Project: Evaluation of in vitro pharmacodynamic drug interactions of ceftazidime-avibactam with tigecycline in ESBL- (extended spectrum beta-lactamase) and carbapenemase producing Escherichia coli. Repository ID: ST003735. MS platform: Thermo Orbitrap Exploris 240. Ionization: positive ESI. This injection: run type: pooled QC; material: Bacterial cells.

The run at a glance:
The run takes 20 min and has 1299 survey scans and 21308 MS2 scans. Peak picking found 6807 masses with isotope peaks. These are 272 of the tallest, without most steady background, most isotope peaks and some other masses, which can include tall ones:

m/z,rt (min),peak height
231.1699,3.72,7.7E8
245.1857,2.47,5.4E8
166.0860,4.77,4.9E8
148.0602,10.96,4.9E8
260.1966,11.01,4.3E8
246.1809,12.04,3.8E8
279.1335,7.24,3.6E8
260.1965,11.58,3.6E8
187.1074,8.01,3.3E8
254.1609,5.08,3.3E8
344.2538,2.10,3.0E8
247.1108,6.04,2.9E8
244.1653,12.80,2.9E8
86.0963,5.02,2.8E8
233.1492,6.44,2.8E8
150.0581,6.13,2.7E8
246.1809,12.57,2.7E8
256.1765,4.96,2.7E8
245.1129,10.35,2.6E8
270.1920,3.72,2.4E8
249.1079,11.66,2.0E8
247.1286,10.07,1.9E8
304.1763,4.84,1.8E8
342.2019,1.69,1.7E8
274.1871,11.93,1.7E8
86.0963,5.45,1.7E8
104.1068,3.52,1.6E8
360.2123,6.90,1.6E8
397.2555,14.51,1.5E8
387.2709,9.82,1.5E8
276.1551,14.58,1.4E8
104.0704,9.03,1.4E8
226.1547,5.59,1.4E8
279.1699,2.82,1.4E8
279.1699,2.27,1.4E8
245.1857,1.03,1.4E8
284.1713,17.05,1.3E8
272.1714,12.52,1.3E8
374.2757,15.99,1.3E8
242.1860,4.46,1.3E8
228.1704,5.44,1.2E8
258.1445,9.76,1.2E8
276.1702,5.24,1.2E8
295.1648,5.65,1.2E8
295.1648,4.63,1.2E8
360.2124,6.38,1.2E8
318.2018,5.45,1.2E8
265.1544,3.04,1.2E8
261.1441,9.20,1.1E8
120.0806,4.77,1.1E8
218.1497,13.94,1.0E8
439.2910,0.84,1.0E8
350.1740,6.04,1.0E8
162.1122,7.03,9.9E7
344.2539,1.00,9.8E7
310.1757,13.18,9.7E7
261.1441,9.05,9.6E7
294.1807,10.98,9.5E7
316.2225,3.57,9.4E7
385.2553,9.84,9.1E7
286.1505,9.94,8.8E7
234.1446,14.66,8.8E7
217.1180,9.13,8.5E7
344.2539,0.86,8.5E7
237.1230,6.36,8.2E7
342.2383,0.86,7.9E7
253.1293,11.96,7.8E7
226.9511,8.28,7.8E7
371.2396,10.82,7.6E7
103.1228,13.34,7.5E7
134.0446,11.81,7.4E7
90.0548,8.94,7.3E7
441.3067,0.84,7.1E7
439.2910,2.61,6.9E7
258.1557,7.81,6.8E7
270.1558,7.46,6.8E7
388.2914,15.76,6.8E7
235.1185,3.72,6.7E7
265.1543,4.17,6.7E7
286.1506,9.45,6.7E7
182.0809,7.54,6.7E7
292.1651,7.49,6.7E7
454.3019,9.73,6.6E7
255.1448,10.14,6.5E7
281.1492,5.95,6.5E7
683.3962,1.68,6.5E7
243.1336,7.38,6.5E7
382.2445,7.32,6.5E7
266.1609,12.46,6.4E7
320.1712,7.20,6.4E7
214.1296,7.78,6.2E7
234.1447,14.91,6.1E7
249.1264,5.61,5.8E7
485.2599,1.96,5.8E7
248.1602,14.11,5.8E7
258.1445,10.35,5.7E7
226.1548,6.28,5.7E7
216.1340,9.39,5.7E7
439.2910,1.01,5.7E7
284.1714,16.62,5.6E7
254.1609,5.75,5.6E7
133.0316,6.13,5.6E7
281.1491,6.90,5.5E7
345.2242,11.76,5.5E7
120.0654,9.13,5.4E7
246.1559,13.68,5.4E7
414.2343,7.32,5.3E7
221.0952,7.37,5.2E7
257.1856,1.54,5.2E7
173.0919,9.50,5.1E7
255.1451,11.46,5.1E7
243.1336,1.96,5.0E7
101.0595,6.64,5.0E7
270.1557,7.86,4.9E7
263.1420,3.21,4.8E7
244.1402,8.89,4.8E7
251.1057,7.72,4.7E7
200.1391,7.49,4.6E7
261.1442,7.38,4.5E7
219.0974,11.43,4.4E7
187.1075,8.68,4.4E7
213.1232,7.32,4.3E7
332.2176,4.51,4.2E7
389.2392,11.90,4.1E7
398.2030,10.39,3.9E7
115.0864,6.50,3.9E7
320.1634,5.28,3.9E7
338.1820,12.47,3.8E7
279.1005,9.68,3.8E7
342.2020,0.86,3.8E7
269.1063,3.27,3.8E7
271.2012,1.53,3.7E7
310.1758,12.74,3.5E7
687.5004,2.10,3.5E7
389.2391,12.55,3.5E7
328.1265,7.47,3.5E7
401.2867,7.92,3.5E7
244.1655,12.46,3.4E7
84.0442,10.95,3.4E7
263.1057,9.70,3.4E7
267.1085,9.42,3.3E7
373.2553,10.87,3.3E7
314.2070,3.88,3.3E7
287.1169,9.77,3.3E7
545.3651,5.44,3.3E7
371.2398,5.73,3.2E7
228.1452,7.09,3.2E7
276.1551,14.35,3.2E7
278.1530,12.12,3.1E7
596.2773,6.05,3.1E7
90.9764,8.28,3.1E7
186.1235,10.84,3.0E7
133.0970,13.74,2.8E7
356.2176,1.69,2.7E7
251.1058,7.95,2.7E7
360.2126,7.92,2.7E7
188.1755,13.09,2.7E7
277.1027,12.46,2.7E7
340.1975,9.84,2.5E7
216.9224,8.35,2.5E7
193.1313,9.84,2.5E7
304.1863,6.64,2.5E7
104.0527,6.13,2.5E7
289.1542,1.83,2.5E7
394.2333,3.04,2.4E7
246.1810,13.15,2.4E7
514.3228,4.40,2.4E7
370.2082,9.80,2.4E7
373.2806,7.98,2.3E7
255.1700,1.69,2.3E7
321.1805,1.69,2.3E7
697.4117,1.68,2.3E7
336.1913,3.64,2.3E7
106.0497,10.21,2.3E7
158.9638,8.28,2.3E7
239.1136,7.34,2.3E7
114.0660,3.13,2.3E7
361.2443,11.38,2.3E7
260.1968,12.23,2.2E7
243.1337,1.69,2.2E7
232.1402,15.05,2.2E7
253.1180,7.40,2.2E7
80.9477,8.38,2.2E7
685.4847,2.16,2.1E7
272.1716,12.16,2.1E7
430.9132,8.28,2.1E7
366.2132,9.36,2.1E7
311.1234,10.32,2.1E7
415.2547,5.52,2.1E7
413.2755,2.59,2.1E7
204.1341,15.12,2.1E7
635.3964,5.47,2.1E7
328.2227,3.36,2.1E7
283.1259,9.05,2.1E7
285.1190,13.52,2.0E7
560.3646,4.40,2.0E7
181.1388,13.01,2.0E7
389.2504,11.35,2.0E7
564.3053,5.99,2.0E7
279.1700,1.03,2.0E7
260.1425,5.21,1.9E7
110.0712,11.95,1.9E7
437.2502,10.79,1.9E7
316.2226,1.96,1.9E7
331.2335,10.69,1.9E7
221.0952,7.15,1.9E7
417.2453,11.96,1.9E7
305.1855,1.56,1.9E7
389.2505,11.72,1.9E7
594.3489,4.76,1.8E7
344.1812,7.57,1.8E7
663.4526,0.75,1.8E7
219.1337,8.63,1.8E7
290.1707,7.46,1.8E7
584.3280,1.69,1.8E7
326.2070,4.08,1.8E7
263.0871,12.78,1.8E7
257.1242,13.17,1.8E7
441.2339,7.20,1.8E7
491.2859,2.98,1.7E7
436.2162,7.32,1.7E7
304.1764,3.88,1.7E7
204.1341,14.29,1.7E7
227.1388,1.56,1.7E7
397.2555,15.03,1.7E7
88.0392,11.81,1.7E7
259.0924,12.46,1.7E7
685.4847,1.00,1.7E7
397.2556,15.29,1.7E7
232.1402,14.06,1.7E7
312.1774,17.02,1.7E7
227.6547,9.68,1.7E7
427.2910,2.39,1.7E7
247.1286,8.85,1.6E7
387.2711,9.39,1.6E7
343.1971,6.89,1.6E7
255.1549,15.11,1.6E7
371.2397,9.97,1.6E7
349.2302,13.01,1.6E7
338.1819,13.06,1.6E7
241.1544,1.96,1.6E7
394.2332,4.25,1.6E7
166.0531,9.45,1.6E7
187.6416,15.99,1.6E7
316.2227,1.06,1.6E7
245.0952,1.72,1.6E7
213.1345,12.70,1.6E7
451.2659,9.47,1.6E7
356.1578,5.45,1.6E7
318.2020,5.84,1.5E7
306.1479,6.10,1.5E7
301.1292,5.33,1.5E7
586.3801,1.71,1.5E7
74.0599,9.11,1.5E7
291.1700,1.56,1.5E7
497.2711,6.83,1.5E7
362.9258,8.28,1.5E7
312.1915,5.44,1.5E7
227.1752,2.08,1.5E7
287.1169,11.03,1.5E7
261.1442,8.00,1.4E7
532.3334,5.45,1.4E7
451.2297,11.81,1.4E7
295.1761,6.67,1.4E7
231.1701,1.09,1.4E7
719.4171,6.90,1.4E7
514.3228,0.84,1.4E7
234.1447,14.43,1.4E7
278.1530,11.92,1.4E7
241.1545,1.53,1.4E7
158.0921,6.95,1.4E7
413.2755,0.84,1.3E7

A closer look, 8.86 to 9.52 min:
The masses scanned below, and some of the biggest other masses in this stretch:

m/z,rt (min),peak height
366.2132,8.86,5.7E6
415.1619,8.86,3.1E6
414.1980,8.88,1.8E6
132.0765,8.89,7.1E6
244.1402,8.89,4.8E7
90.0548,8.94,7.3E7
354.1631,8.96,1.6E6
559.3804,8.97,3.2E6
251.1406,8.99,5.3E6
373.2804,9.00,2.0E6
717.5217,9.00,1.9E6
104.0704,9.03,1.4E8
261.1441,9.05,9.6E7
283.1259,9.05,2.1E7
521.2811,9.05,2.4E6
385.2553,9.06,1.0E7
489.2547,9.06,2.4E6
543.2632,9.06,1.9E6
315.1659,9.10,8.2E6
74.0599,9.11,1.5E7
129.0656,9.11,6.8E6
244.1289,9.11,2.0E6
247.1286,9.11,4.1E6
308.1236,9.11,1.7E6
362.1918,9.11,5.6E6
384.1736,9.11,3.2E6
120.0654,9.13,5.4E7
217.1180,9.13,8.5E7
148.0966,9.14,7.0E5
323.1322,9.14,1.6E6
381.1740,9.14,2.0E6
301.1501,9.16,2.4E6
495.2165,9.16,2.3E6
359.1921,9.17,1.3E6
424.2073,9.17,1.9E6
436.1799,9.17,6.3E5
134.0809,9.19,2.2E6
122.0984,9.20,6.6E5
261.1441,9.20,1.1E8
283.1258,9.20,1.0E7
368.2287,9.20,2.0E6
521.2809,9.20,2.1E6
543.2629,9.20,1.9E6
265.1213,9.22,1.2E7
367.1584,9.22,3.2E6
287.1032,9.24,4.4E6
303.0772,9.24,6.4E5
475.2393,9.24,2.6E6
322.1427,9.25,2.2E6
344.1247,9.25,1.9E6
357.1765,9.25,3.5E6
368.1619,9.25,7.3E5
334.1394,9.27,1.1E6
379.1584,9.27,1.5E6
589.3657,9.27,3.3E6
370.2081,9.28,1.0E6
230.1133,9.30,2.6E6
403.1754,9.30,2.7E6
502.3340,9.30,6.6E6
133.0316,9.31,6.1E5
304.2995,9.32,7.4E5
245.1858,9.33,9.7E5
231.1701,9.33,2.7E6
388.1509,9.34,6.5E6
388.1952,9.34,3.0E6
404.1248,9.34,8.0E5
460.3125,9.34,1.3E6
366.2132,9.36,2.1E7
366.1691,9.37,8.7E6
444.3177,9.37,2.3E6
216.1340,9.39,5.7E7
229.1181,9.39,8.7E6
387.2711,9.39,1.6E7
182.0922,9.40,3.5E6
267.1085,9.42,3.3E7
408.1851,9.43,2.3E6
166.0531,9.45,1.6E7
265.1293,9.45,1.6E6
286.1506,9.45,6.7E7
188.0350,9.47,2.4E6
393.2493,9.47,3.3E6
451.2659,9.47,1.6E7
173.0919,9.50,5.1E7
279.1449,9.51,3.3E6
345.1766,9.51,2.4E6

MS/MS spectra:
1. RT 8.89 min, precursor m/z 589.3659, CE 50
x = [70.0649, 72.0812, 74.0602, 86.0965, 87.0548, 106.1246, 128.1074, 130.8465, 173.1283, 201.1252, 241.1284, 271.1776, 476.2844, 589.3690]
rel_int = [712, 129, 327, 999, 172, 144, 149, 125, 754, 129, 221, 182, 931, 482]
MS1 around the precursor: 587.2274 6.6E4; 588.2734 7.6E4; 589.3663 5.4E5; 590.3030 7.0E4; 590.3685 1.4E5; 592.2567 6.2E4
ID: C25H49N8O8+; most likely C25H48N8O8 as [M+H]+. No structure assigned. Likely class: Carboxylic acids and derivatives.
Peaks: 70.0649 C4H8N+; 72.0812 C4H10N+; 74.0602 C3H8NO+; 86.0965 C5H12N+; 87.0548 C3H7N2O+; 128.1074 C7H14NO+; 173.1283 C8H17N2O2+; 201.1252 C12H15N3+•; 589.3690 precursor

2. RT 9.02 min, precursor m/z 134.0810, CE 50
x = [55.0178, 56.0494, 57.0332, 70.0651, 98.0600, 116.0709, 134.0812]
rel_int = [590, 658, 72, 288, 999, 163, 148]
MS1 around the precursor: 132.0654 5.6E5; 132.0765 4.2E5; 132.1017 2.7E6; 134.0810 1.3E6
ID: C5H12NO3+; most likely C5H11NO3 as [M+H]+. No structure assigned.
Peaks: 55.0178 C3H3O+; 56.0494 C3H6N+ (C2H6O3 lost); 57.0332 C3H5O+ (C2H7NO2 lost); 70.0651 C4H8N+ (CH2O2 + H2O lost); 98.0600 C5H8NO+ (2 H2O lost); 116.0709 C5H10NO2+ (H2O lost); 134.0812 precursor
Structure candidates for C5H11NO3 [M+H]+, most likely first: 5-amino-4-hydroxypentanoic acid, NCC(O)CCC(=O)O 0.40; 5-amino-5-hydroxypentanoic acid, NC(O)CCCC(=O)O 0.12; 4-amino-5-hydroxypentanoic acid, NC(CO)CCC(=O)O 0.06; something else 0.42

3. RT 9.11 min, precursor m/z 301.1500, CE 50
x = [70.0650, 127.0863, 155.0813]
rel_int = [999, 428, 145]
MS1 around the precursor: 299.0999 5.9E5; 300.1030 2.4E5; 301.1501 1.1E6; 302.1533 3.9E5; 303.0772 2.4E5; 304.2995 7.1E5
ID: By mass alone: 155.0813 C7H11N2O2+, 127.0863 C6H11N2O+, 70.0650 C4H8N+.

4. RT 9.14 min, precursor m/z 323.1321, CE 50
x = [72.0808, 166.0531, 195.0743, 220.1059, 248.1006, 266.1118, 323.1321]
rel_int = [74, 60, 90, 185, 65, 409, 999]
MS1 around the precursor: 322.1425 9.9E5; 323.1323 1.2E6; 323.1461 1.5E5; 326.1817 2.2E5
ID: C12H20N4NaO5+; most likely C12H20N4O5 as [M+Na]+. No structure assigned. Likely class: Polypeptides. Another ion of the same compound would help confirm this.
Peaks: 72.0808 C4H10N+; 166.0531 C11H6N2+•; 195.0743 C7H12N2NaO3+; 220.1059 C9H15N3NaO2+; 248.1006 C10H15N3NaO3+ (C2H5NO2 lost); 266.1118 C10H17N3NaO4+ (C2H3NO lost); 323.1321 precursor

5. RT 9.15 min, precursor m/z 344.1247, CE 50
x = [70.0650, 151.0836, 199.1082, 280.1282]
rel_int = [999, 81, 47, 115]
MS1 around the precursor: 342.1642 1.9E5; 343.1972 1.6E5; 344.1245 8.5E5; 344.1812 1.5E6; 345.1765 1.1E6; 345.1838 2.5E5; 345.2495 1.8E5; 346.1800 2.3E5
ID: C12H23N3NaO5S+; most likely C12H23N3O5S as [M+Na]+. No structure assigned. Another ion of the same compound would help confirm this.
Peaks: 70.0650 C4H8N+; 151.0836 C6H12N2NaO+; 199.1082 C9H15N2O3+

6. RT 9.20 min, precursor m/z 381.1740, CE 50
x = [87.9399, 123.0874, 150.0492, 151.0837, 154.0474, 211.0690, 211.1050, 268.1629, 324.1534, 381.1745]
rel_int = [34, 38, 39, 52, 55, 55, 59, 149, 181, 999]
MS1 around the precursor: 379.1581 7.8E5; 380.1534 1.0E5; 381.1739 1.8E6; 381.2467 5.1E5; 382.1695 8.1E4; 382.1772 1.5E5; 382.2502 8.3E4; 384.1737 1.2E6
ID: Tentative composition C15H26N4NaO6+. Another ion of the same compound would help confirm this.
Peaks: 151.0837 C6H12N2NaO+; 154.0474 C5H9NNaO3+; 211.0690 C7H12N2NaO4+; 211.1050 C8H16N2NaO3+; 268.1629 C11H23N3NaO3+; 324.1534 C13H23N3NaO5+ (C2H3NO lost); 381.1745 precursor

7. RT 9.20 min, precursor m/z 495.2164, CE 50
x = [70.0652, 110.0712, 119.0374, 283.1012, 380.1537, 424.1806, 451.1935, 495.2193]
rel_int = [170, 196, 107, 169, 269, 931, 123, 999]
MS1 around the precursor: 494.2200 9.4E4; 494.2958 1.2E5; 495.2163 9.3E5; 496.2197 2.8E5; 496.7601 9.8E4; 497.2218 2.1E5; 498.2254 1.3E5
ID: C19H32N6NaO8+; most likely C19H32N6O8 as [M+Na]+. No structure assigned. Likely class: Polypeptides. Another ion of the same compound would help confirm this.
Peaks: 70.0652 C4H8N+; 110.0712 C5H8N3+; 119.0374 C7H5NO+•; 283.1012 C9H16N4NaO5+; 380.1537 C14H23N5NaO6+; 424.1806 C16H27N5NaO7+ (C3H5NO lost); 495.2193 precursor

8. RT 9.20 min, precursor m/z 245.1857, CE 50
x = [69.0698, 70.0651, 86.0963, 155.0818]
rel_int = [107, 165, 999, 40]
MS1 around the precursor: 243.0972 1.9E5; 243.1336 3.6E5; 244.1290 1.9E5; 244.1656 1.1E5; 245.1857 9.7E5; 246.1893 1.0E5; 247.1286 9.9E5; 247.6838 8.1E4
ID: [M+H]+ of C12H24N2O3; a weak lead is H-Leu-Ile-OH, CCC(C)C(NC(=O)C(N)CC(C)C)C(=O)O or something close to it. Likely class: Carboxylic acids and derivatives.
Peaks: 69.0698 C5H9+; 70.0651 C4H8N+; 86.0963 C5H12N+

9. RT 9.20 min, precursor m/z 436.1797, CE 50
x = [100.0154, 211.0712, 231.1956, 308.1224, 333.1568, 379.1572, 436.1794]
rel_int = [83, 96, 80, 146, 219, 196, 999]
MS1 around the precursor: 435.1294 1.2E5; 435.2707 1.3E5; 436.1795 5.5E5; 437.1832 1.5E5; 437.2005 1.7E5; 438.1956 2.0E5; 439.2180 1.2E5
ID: Tentative composition C17H27N5NaO7+.

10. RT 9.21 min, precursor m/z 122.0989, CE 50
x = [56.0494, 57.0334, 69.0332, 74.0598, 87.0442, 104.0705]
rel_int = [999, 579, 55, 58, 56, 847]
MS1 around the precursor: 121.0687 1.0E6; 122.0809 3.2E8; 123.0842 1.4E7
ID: Unknown. The spectrum may be mixed.

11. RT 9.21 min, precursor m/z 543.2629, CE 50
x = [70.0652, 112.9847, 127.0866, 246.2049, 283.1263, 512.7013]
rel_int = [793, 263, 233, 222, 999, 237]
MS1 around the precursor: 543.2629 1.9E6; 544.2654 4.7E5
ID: [2M+Na]+ of C11H20N2O5; probably Leu-Glu, CC(C)CC(N)C(=O)NC(CCC(=O)O)C(=O)O or a near isomer. Likely class: Carboxylic acids and derivatives. Another ion of the same compound would help confirm this.
Peaks: 70.0652 C4H8N+; 112.9847 C2H2NaO4+; 127.0866 C6H11N2O+; 283.1263 C11H20N2NaO5+

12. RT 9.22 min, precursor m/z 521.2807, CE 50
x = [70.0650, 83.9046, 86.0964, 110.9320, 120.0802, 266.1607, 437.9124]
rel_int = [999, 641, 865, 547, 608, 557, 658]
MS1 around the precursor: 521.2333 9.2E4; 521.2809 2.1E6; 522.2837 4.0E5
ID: Comes out with scan 11, and together they fit one molecule, C11H20N2O5, as [2M+Na]+ there and [2M+H]+ here. [2M+H]+ of C11H20N2O5; probably Leu-Glu, CC(C)CC(N)C(=O)NC(CCC(=O)O)C(=O)O or a near isomer. Likely class: Carboxylic acids and derivatives. Another ion of the same compound would help confirm this.
Peaks: 70.0650 C4H8N+; 86.0964 C5H12N+; 120.0802 C8H10N+

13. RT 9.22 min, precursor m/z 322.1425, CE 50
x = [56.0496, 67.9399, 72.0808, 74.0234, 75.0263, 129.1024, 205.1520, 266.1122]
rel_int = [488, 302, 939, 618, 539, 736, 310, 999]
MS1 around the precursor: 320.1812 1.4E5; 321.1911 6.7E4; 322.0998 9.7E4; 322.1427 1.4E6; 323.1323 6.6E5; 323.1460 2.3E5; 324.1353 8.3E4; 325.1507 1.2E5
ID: Appears at about the same time as scan 5, and together they fit one molecule, C12H23N3O5S, as [M+Na]+ there and [M+H]+ here. The ion is then C12H24N3O5S+.
Peaks: 56.0496 C3H6N+; 72.0808 C4H10N+; 74.0234 C2H4NO2+; 75.0263 C3H7S+; 129.1024 C6H13N2O+
Structure candidates for C12H23N3O5S [M+H]+, most likely first: CC(C)C(NC(=O)CN)C(=O)NC(CCS(C)=O)C(=O)O (in silico) 0.10; CC(C)C(N)C(=O)NCC(=O)NC(CCS(C)=O)C(=O)O (in silico) 0.03; something else 0.87

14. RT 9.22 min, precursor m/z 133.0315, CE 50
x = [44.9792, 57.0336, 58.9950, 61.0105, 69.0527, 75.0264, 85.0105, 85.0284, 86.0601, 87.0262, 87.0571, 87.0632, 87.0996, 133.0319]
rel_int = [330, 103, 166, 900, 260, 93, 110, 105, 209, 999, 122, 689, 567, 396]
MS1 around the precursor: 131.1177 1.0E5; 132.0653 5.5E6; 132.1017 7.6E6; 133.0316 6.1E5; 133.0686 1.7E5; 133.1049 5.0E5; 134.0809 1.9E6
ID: Tentative composition C5H9O2S+. The spectrum may be mixed.
Peaks: 44.9792 CHS+ (C4H8O2 lost); 57.0336 C3H5O+ (C2H4OS lost); 58.9950 C2H3S+ (C3H6O2 lost); 61.0105 C2H5S+ (C3H4O2 lost); 75.0264 C3H7S+ (C2H2O2 lost); 85.0105 C4H5S+ (CH4O2 lost); 85.0284 C4H5O2+ (CH4S lost); 87.0262 C4H7S+ (CH2O2 lost); 133.0319 precursor

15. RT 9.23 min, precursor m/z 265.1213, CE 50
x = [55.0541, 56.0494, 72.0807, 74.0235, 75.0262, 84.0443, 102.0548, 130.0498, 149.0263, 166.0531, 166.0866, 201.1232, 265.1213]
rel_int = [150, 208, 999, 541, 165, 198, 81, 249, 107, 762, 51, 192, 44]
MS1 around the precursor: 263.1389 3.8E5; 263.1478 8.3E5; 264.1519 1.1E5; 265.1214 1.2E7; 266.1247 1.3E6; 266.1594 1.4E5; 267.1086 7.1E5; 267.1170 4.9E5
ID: [M+H]+ of C10H20N2O4S; a weak lead is CC(C)C(N)C(=O)NC(CC[S+](C)[O-])C(=O)O or something close to it.
Peaks: 55.0541 C4H7+; 56.0494 C3H6N+; 72.0807 C4H10N+; 74.0235 C2H4NO2+; 84.0443 C4H6NO+; 102.0548 C4H8NO2+; 130.0498 C5H8NO3+; 149.0263 C5H9O3S+; 166.0531 C5H12NO3S+ (C5H9NO lost); 166.0866 C9H12NO2+; 201.1232 C9H17N2O3+ (CH4OS lost); 265.1213 precursor

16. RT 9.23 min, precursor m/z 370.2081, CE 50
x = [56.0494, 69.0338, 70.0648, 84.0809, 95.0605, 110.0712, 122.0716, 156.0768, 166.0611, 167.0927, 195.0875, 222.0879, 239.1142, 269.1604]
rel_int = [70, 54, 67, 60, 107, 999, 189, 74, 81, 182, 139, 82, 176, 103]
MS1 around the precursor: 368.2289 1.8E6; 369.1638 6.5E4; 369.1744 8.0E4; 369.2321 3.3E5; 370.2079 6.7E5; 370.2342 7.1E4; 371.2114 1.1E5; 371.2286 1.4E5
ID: [M+H]+ of C16H27N5O5; a weak lead is CCC(C)C(NC(=O)C(Cc1cnc[nH]1)NC(=O)C(N)C(C)O)C(=O)O or something close to it.
Peaks: 56.0494 C3H6N+; 69.0338 C4H5O+; 70.0648 C4H8N+; 84.0809 C5H10N+; 95.0605 C5H7N2+; 110.0712 C5H8N3+; 122.0716 C6H8N3+; 156.0768 C6H10N3O2+; 166.0611 C7H8N3O2+; 167.0927 C7H11N4O+; 195.0875 C8H11N4O2+; 222.0879 C10H12N3O3+; 239.1142 C10H15N4O3+; 269.1604 C12H21N4O3+

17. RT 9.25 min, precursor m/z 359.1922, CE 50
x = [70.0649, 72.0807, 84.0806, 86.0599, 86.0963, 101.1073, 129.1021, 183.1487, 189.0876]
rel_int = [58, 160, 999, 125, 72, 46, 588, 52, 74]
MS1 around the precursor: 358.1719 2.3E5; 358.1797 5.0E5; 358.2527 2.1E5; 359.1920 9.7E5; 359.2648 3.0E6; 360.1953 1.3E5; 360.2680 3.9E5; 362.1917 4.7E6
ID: C15H27N4O6+; most likely C15H26N4O6 as [M+H]+. No structure assigned. The spectrum may be mixed.
Peaks: 70.0649 C4H8N+; 72.0807 C4H10N+; 84.0806 C5H10N+; 86.0599 C4H8NO+; 86.0963 C5H12N+; 101.1073 C5H13N2+; 129.1021 C6H13N2O+; 183.1487 C10H19N2O+; 189.0876 C7H13N2O4+

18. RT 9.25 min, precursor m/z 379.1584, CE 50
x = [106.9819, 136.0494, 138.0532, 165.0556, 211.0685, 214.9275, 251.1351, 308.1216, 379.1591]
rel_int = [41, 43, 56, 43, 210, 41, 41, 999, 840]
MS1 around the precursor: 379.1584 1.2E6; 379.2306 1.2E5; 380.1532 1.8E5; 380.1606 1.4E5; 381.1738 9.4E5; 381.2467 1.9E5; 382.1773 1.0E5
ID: C15H24N4NaO6+; most likely C15H24N4O6 as [M+Na]+. No structure assigned. Another ion of the same compound would help confirm this.
Peaks: 138.0532 C5H9NNaO2+; 211.0685 C7H12N2NaO4+; 251.1351 C8H19N4O5+; 308.1216 C12H19N3NaO5+ (C3H5NO lost); 379.1591 precursor

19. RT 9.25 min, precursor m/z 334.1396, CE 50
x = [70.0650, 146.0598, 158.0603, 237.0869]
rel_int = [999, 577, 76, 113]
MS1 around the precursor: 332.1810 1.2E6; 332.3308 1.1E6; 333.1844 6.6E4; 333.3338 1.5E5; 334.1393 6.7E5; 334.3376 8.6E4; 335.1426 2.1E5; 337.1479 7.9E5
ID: C16H20N3O5+; most likely C16H19N3O5 as [M+H]+. No structure assigned.
Peaks: 70.0650 C4H8N+; 146.0598 C9H8NO+; 158.0603 C10H8NO+; 237.0869 C11H13N2O4+ (C5H7NO lost)
Structure candidates for C16H19N3O5 [M+H]+, most likely first: O=C(O)C(CC1(O)C(=O)Nc2ccccc21)NC(=O)C1CCCN1 (in silico) 0.16; something else 0.84

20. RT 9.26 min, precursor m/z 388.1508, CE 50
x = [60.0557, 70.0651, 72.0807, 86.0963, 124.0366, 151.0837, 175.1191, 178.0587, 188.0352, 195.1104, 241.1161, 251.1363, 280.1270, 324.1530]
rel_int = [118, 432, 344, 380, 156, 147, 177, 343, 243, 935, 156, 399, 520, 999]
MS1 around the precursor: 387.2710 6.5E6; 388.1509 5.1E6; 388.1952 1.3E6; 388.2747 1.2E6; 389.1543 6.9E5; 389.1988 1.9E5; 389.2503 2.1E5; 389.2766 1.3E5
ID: C14H27N3NaO6S+; most likely C14H27N3O6S as [M+Na]+. No structure assigned.
Peaks: 70.0651 C4H8N+; 72.0807 C4H10N+; 86.0963 C5H12N+; 124.0366 C4H7NNaO2+; 151.0837 C6H12N2NaO+; 178.0587 C6H9N3NaO2+; 188.0352 C5H11NNaO3S+; 195.1104 C8H16N2NaO2+; 241.1161 C9H18N2NaO4+; 251.1363 C11H20N2NaO3+; 280.1270 C11H19N3NaO4+; 324.1530 C13H23N3NaO5+ (CH4OS lost)

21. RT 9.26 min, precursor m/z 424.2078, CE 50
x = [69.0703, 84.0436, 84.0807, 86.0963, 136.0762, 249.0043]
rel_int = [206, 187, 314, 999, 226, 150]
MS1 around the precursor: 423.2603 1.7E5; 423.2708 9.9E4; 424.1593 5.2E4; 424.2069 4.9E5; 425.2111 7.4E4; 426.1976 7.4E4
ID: [M+H]+ of C20H29N3O7; a weak lead is Ile-Glu-Tyr, CCC(C)C(N)C(=O)NC(CCC(=O)O)C(=O)NC(Cc1ccc(O)cc1)C(=O)O or something close to it.
Peaks: 69.0703 C5H9+; 84.0436 C4H6NO+; 84.0807 C5H10N+; 86.0963 C5H12N+; 136.0762 C8H10NO+

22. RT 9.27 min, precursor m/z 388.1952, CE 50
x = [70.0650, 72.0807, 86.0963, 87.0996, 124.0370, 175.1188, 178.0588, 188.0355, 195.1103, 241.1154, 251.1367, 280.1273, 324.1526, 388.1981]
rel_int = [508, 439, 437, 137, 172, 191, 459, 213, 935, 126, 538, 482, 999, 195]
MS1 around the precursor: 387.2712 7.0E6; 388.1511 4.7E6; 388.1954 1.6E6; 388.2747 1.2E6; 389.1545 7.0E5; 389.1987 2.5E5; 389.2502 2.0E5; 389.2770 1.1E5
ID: Ion formula C17H27N5NaO4+; adduct and structure open. Another ion of the same compound would help confirm this. The spectrum may be mixed.
Peaks: 70.0650 C4H8N+; 72.0807 C4H10N+; 86.0963 C5H12N+; 124.0370 C4H7NNaO2+; 175.1188 C6H15N4O2+; 178.0588 C6H9N3NaO2+; 195.1103 C8H16N2NaO2+; 241.1154 C9H18N2NaO4+; 251.1367 C11H20N2NaO3+; 280.1273 C11H19N3NaO4+; 388.1981 precursor

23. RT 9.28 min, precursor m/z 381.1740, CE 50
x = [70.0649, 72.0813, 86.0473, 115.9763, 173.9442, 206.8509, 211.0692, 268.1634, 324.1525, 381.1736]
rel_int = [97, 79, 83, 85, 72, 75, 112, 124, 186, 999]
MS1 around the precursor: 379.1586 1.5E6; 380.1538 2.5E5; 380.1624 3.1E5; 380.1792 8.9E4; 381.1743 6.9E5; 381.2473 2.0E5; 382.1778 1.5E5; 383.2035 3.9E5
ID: Appears at about the same time as scan 17, and together they fit one molecule, C15H26N4O6, as [M+H]+ there and [M+Na]+ here. So this ion is probably C15H26N4NaO6+.
Peaks: 70.0649 C4H8N+; 72.0813 C4H10N+; 211.0692 C7H12N2NaO4+; 268.1634 C11H23N3NaO3+; 324.1525 C13H23N3NaO5+ (C2H3NO lost); 381.1736 precursor

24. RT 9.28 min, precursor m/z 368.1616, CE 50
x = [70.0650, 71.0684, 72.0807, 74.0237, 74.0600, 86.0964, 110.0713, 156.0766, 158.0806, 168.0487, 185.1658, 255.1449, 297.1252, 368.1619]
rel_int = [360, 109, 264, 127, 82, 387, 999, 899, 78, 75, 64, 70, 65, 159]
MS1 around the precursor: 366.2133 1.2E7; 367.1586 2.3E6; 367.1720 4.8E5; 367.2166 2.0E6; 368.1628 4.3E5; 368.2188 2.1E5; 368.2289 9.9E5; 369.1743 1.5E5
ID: By mass alone: 158.0806 C7H12NO3+, 156.0766 C6H10N3O2+, 110.0713 C5H8N3+, 86.0964 C5H12N+, 74.0600 C3H8NO+, 74.0237 C2H4NO2+, 72.0807 C4H10N+, 70.0650 C4H8N+. The spectrum may be mixed.

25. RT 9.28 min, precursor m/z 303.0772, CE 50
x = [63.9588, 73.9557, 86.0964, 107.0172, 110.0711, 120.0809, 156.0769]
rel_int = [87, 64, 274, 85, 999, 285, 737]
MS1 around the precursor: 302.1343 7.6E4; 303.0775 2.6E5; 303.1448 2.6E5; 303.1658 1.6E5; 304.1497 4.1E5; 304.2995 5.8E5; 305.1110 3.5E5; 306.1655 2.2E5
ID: Comes out with scan 15, and together they fit one molecule, C10H20N2O4S, as [M+H]+ there and [M+K]+ here. That would make the ion C10H20KN2O4S+.

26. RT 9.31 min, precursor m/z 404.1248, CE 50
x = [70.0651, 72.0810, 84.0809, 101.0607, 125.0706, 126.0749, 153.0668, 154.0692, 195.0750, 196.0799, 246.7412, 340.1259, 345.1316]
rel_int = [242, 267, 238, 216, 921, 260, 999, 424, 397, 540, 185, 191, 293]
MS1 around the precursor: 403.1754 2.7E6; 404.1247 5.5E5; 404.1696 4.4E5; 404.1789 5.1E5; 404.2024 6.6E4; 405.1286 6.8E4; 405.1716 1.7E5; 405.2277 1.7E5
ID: Elutes with scan 20, and together they fit one molecule, C14H27N3O6S, as [M+Na]+ there and [M+K]+ here. That would make the ion C14H27KN3O6S+.
Peaks: 70.0651 C4H8N+; 72.0810 C4H10N+; 84.0809 C5H10N+; 125.0706 C6H9N2O+; 153.0668 C7H14KO+; 340.1259 C13H23KN3O5+ (CH4OS lost)

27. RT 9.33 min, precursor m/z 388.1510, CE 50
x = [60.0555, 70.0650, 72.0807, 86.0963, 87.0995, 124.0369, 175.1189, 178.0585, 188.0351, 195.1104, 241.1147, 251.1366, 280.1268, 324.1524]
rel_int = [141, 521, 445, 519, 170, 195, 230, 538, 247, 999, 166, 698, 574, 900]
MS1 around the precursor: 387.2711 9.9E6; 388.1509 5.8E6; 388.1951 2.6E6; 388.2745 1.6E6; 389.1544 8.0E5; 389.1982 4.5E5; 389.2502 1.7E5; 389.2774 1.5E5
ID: C14H27N3NaO6S+; most likely C14H27N3O6S as [M+Na]+. No structure assigned.
Peaks: 70.0650 C4H8N+; 72.0807 C4H10N+; 86.0963 C5H12N+; 124.0369 C4H7NNaO2+; 178.0585 C6H9N3NaO2+; 188.0351 C5H11NNaO3S+; 195.1104 C8H16N2NaO2+; 241.1147 C9H18N2NaO4+; 251.1366 C11H20N2NaO3+; 280.1268 C11H19N3NaO4+; 324.1524 C13H23N3NaO5+ (CH4OS lost)

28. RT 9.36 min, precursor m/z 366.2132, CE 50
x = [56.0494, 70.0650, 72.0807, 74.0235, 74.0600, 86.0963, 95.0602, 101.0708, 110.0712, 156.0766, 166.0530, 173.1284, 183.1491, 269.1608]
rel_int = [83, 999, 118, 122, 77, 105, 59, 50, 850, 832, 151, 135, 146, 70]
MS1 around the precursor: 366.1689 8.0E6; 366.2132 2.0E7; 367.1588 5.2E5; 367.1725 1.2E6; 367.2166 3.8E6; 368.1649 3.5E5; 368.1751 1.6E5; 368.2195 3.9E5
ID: [M+H]+ of C17H27N5O4; a weak lead is CCC(C)C(NC(=O)C1CCCN1)C(=O)NC(Cc1cnc[nH]1)C(=O)O or something close to it.
Peaks: 56.0494 C3H6N+; 70.0650 C4H8N+; 72.0807 C4H10N+; 74.0235 C2H4NO2+; 74.0600 C3H8NO+; 86.0963 C5H12N+; 95.0602 C5H7N2+; 101.0708 C4H9N2O+; 110.0712 C5H8N3+; 156.0766 C6H10N3O2+; 166.0530 C11H6N2+•; 173.1284 C8H17N2O2+; 183.1491 C10H19N2O+; 269.1608 C12H21N4O3+ (C5H7NO lost)
Structure candidates for C17H27N5O4 [M+H]+, most likely first: CCC(C)C(NC(=O)C1CCCN1)C(=O)NC(Cc1cnc[nH]1)C(=O)O 0.18; CC(C)CC(NC(=O)C1CCCN1)C(=O)NC(Cc1cnc[nH]1)C(=O)O 0.08; something else 0.74

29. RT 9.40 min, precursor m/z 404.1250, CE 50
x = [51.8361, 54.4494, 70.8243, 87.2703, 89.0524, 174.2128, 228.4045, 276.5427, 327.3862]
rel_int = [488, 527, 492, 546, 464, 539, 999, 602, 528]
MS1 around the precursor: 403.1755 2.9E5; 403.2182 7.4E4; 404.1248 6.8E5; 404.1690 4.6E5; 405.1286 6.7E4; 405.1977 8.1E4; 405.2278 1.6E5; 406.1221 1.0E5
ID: Appears at about the same time as scan 20, and the two masses fit one molecule, C14H27N3O6S, as [M+Na]+ there and [M+K]+ here. The ion is then C14H27KN3O6S+.

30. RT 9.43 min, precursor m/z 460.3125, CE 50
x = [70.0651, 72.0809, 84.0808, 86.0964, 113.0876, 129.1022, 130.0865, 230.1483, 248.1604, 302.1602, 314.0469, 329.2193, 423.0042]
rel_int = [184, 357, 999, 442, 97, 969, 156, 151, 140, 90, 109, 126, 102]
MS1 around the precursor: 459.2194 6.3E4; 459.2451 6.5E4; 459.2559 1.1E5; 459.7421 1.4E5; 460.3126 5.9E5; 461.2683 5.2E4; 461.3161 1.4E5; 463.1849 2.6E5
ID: C21H42N5O6+; most likely C21H41N5O6 as [M+H]+. No structure assigned. Likely class: Polypeptides.
Peaks: 70.0651 C4H8N+; 72.0809 C4H10N+; 84.0808 C5H10N+; 86.0964 C5H12N+; 129.1022 C6H13N2O+; 130.0865 C6H12NO2+; 248.1604 C10H22N3O4+; 302.1602 C14H24NO6+

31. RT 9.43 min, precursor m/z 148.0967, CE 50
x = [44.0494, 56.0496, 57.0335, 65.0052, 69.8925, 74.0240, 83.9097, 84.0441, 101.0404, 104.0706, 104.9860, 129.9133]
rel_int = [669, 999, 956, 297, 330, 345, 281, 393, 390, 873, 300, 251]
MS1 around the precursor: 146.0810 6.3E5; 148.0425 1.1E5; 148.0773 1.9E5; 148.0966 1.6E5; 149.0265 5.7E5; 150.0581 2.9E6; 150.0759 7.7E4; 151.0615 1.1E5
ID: Ion formula C6H14NO3+; adduct and structure open.
Peaks: 44.0494 C2H6N+; 56.0496 C3H6N+ (C3H8O3 lost); 57.0335 C3H5O+ (C3H9NO2 lost); 74.0240 C2H4NO2+ (C4H10O lost); 84.0441 C4H6NO+; 104.0706 C4H10NO2+ (C2H4O lost)

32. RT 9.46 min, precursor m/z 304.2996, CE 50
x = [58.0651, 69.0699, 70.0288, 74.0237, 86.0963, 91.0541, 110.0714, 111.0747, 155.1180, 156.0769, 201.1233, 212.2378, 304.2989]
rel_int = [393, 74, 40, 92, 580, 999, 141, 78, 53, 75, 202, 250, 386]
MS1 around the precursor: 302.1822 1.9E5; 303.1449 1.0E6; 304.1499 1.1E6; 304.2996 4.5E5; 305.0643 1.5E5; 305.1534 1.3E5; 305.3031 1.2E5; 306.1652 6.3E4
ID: Benzododecinium, CCCCCCCCCCCC[N+](C)(C)Cc1ccccc1 or a close isomer (C21H38N, [M]+). Likely class: Benzene and substituted derivatives.
Peaks: 58.0651 C3H8N+; 69.0699 C5H9+; 86.0963 C5H12N+; 91.0541 C7H7+; 212.2378 C14H30N+ (C7H8 lost); 304.2989 precursor

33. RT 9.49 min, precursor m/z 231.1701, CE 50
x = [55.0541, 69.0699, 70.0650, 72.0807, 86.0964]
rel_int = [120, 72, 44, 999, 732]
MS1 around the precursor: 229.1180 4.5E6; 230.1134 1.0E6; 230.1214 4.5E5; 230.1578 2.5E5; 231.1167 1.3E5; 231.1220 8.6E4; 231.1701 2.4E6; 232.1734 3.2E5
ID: C11H22N2O3, seen as [M+H]+. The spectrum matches ValylIsoleucine, CCC(C)C(NC(=O)C(N)C(C)C)C(=O)O (MSI level 2). Stereochemistry is not determined.
Peaks: 55.0541 C4H7+; 70.0650 C4H8N+; 72.0807 C4H10N+; 86.0964 C5H12N+

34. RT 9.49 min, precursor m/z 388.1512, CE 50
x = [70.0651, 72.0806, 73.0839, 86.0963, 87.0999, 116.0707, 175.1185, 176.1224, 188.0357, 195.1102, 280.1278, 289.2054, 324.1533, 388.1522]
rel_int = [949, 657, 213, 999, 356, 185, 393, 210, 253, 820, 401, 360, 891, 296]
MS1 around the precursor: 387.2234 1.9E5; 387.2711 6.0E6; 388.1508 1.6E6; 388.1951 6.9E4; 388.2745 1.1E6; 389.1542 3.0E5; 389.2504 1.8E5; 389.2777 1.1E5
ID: C14H27N3NaO6S+; most likely C14H27N3O6S as [M+Na]+. No structure assigned.
Peaks: 70.0651 C4H8N+; 72.0806 C4H10N+; 86.0963 C5H12N+; 116.0707 C5H10NO2+; 188.0357 C5H11NNaO3S+; 195.1102 C8H16N2NaO2+; 324.1533 C13H23N3NaO5+ (CH4OS lost); 388.1522 precursor

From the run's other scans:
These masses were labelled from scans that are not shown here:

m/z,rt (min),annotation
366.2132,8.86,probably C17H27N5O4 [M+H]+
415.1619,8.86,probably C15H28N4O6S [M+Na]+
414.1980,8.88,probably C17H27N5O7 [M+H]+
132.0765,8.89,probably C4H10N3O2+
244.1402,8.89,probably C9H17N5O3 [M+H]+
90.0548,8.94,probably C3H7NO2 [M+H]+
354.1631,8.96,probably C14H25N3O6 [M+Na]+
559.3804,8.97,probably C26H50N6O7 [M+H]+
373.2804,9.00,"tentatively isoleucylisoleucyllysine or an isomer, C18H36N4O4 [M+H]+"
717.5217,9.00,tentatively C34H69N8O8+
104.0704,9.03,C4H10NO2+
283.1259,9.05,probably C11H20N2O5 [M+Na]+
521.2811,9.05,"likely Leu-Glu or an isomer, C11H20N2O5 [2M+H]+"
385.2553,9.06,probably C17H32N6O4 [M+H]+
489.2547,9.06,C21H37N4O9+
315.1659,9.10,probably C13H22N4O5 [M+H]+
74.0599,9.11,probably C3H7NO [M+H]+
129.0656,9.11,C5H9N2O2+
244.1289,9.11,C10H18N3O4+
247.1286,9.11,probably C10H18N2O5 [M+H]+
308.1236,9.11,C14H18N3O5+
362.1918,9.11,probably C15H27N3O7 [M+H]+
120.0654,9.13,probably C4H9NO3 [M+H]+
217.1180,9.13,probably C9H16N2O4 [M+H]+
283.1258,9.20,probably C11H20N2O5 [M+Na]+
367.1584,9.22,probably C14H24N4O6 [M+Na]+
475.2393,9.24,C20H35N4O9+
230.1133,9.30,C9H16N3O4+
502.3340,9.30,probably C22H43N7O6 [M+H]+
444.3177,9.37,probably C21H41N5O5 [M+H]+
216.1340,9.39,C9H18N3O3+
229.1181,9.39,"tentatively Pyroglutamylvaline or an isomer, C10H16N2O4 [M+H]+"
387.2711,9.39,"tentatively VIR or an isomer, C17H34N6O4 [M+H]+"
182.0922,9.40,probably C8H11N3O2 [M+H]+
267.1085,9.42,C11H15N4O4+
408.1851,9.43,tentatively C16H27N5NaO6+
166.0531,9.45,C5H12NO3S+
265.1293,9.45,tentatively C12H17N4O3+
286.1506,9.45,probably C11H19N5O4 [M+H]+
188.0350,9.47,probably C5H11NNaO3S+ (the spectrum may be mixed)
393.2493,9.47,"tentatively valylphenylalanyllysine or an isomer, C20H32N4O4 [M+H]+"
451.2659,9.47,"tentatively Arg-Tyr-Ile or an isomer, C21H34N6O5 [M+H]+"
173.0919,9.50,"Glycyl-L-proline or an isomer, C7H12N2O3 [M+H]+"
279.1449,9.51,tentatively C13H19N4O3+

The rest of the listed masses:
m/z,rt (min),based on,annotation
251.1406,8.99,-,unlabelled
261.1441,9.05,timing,probably [M+H]+ of the molecule that gives 521.2811 (likely Leu-Glu or an isomer)
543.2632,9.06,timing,probably [2M+Na]+ of the molecule that gives 521.2811 (likely Leu-Glu or an isomer)
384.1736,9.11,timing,probably [M+Na]+ of the molecule that gives 362.1918 (C15H27N3O7)
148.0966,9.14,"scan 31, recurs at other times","C6H14NO3+ (perhaps background, or a peak's tail)"
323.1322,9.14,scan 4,probably C12H20N4O5 [M+Na]+
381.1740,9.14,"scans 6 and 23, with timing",probably [M+Na]+ of the molecule that gives 359.1921 (C15H26N4O6)
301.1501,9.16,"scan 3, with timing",probably [M+H]+ of the molecule that gives 323.1322 (C12H20N4O5)
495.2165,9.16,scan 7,probably C19H32N6O8 [M+Na]+
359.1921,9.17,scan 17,probably C15H26N4O6 [M+H]+ (the spectrum may be mixed)
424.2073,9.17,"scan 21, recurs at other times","tentatively Ile-Glu-Tyr or an isomer, C20H29N3O7 [M+H]+ (perhaps background, or a peak's tail)"
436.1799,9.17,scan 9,tentatively C17H27N5NaO7+
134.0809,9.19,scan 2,probably C5H11NO3 [M+H]+
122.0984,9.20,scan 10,unlabelled
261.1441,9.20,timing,probably [M+H]+ of the molecule that gives 521.2809 (likely Leu-Glu or an isomer)
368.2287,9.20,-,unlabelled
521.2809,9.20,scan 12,"likely Leu-Glu or an isomer, C11H20N2O5 [2M+H]+"
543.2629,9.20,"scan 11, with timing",probably [2M+Na]+ of the molecule that gives 521.2809 (likely Leu-Glu or an isomer)
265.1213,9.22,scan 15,"tentatively CC(C)C(N)C(=O)NC(CC[S+](C)[O-])C(=O)O or an isomer, C10H20N2O4S [M+H]+"
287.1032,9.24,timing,probably [M+Na]+ of the molecule that gives 265.1213 (tentatively CC(C)C(N)C(=O)NC(CC[S+](C)[O-])C(=O)O or an isomer)
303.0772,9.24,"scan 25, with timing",probably [M+K]+ of the molecule that gives 265.1213 (tentatively CC(C)C(N)C(=O)NC(CC[S+](C)[O-])C(=O)O or an isomer)
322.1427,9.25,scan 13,probably C12H23N3O5S [M+H]+
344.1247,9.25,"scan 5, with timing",probably [M+Na]+ of the molecule that gives 322.1427 (C12H23N3O5S)
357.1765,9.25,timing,probably [M+H]+ of the molecule that gives 379.1584 (C15H24N4O6)
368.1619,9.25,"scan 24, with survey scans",probably an isotope peak of 367.1584
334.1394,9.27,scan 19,probably C16H19N3O5 [M+H]+
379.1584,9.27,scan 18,probably C15H24N4O6 [M+Na]+
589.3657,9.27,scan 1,probably C25H48N8O8 [M+H]+
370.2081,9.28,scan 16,"tentatively CCC(C)C(NC(=O)C(Cc1cnc[nH]1)NC(=O)C(N)C(C)O)C(=O)O or an isomer, C16H27N5O5 [M+H]+"
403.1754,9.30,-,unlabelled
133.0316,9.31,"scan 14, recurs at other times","tentatively C5H9O2S+ (the spectrum may be mixed) (perhaps background, or a peak's tail)"
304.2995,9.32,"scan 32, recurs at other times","Benzododecinium or an isomer, C21H38N [M]+, usually a lab contaminant (perhaps background, or a peak's tail)"
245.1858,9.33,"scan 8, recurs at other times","tentatively H-Leu-Ile-OH or an isomer, C12H24N2O3 [M+H]+ (perhaps background, or a peak's tail)"
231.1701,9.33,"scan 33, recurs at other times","putatively ValylIsoleucine or an isomer, C11H22N2O3 [M+H]+ (perhaps background, or a peak's tail)"
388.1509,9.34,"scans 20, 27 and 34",probably C14H27N3O6S [M+Na]+
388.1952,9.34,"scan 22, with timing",probably [M+Na]+ of the molecule that gives 366.2132 (C17H27N5O4)
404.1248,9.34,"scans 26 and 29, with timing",probably [M+K]+ of the molecule that gives 388.1509 (C14H27N3O6S)
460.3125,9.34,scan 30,probably C21H41N5O6 [M+H]+
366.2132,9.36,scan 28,"tentatively CCC(C)C(NC(=O)C1CCCN1)C(=O)NC(Cc1cnc[nH]1)C(=O)O or an isomer, C17H27N5O4 [M+H]+"
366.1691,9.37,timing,probably [M+H]+ of the molecule that gives 388.1509 (C14H27N3O6S)
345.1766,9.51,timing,probably [2M+H]+ of the molecule that gives 173.0919 (Glycyl-L-proline or an isomer)

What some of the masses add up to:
- At 9.05 min, 3 masses probably come from one molecule, likely Leu-Glu or an isomer (C11H20N2O5): 521.2811 [2M+H]+, 261.1441 [M+H]+ and 543.2632 [2M+Na]+.
- At 9.11 min, 2 masses probably come from one molecule, C15H27N3O7: 362.1918 [M+H]+ and 384.1736 [M+Na]+.
- At 9.14 min, 2 masses probably come from one molecule, C12H20N4O5: 323.1322 [M+Na]+ and 301.1501 [M+H]+.
- At 9.17 min, 2 masses probably come from one molecule, C15H26N4O6: 359.1921 [M+H]+ and 381.1740 [M+Na]+.
- At 9.20 min, 3 masses probably come from one molecule, likely Leu-Glu or an isomer (C11H20N2O5): 521.2809 [2M+H]+, 261.1441 [M+H]+ and 543.2629 [2M+Na]+.
- At 9.22 min, 3 masses probably come from one molecule, tentatively CC(C)C(N)C(=O)NC(CC[S+](C)[O-])C(=O)O or an isomer (C10H20N2O4S): 265.1213 [M+H]+, 287.1032 [M+Na]+ and 303.0772 [M+K]+.
- At 9.25 min, 2 masses probably come from one molecule, C12H23N3O5S: 322.1427 [M+H]+ and 344.1247 [M+Na]+.
- At 9.27 min, 2 masses probably come from one molecule, C15H24N4O6: 379.1584 [M+Na]+ and 357.1765 [M+H]+.
- At 9.34 min, 3 masses probably come from one molecule, C14H27N3O6S: 388.1509 [M+Na]+, 366.1691 [M+H]+ and 404.1248 [M+K]+.
- At 9.36 min, 2 masses probably come from one molecule, tentatively CCC(C)C(NC(=O)C1CCCN1)C(=O)NC(Cc1cnc[nH]1)C(=O)O or an isomer (C17H27N5O4): 366.2132 [M+H]+ and 388.1952 [M+Na]+.
- At 9.50 min, 2 masses probably come from one molecule, Glycyl-L-proline or an isomer (C7H12N2O3): 173.0919 [M+H]+ and 345.1766 [2M+H]+.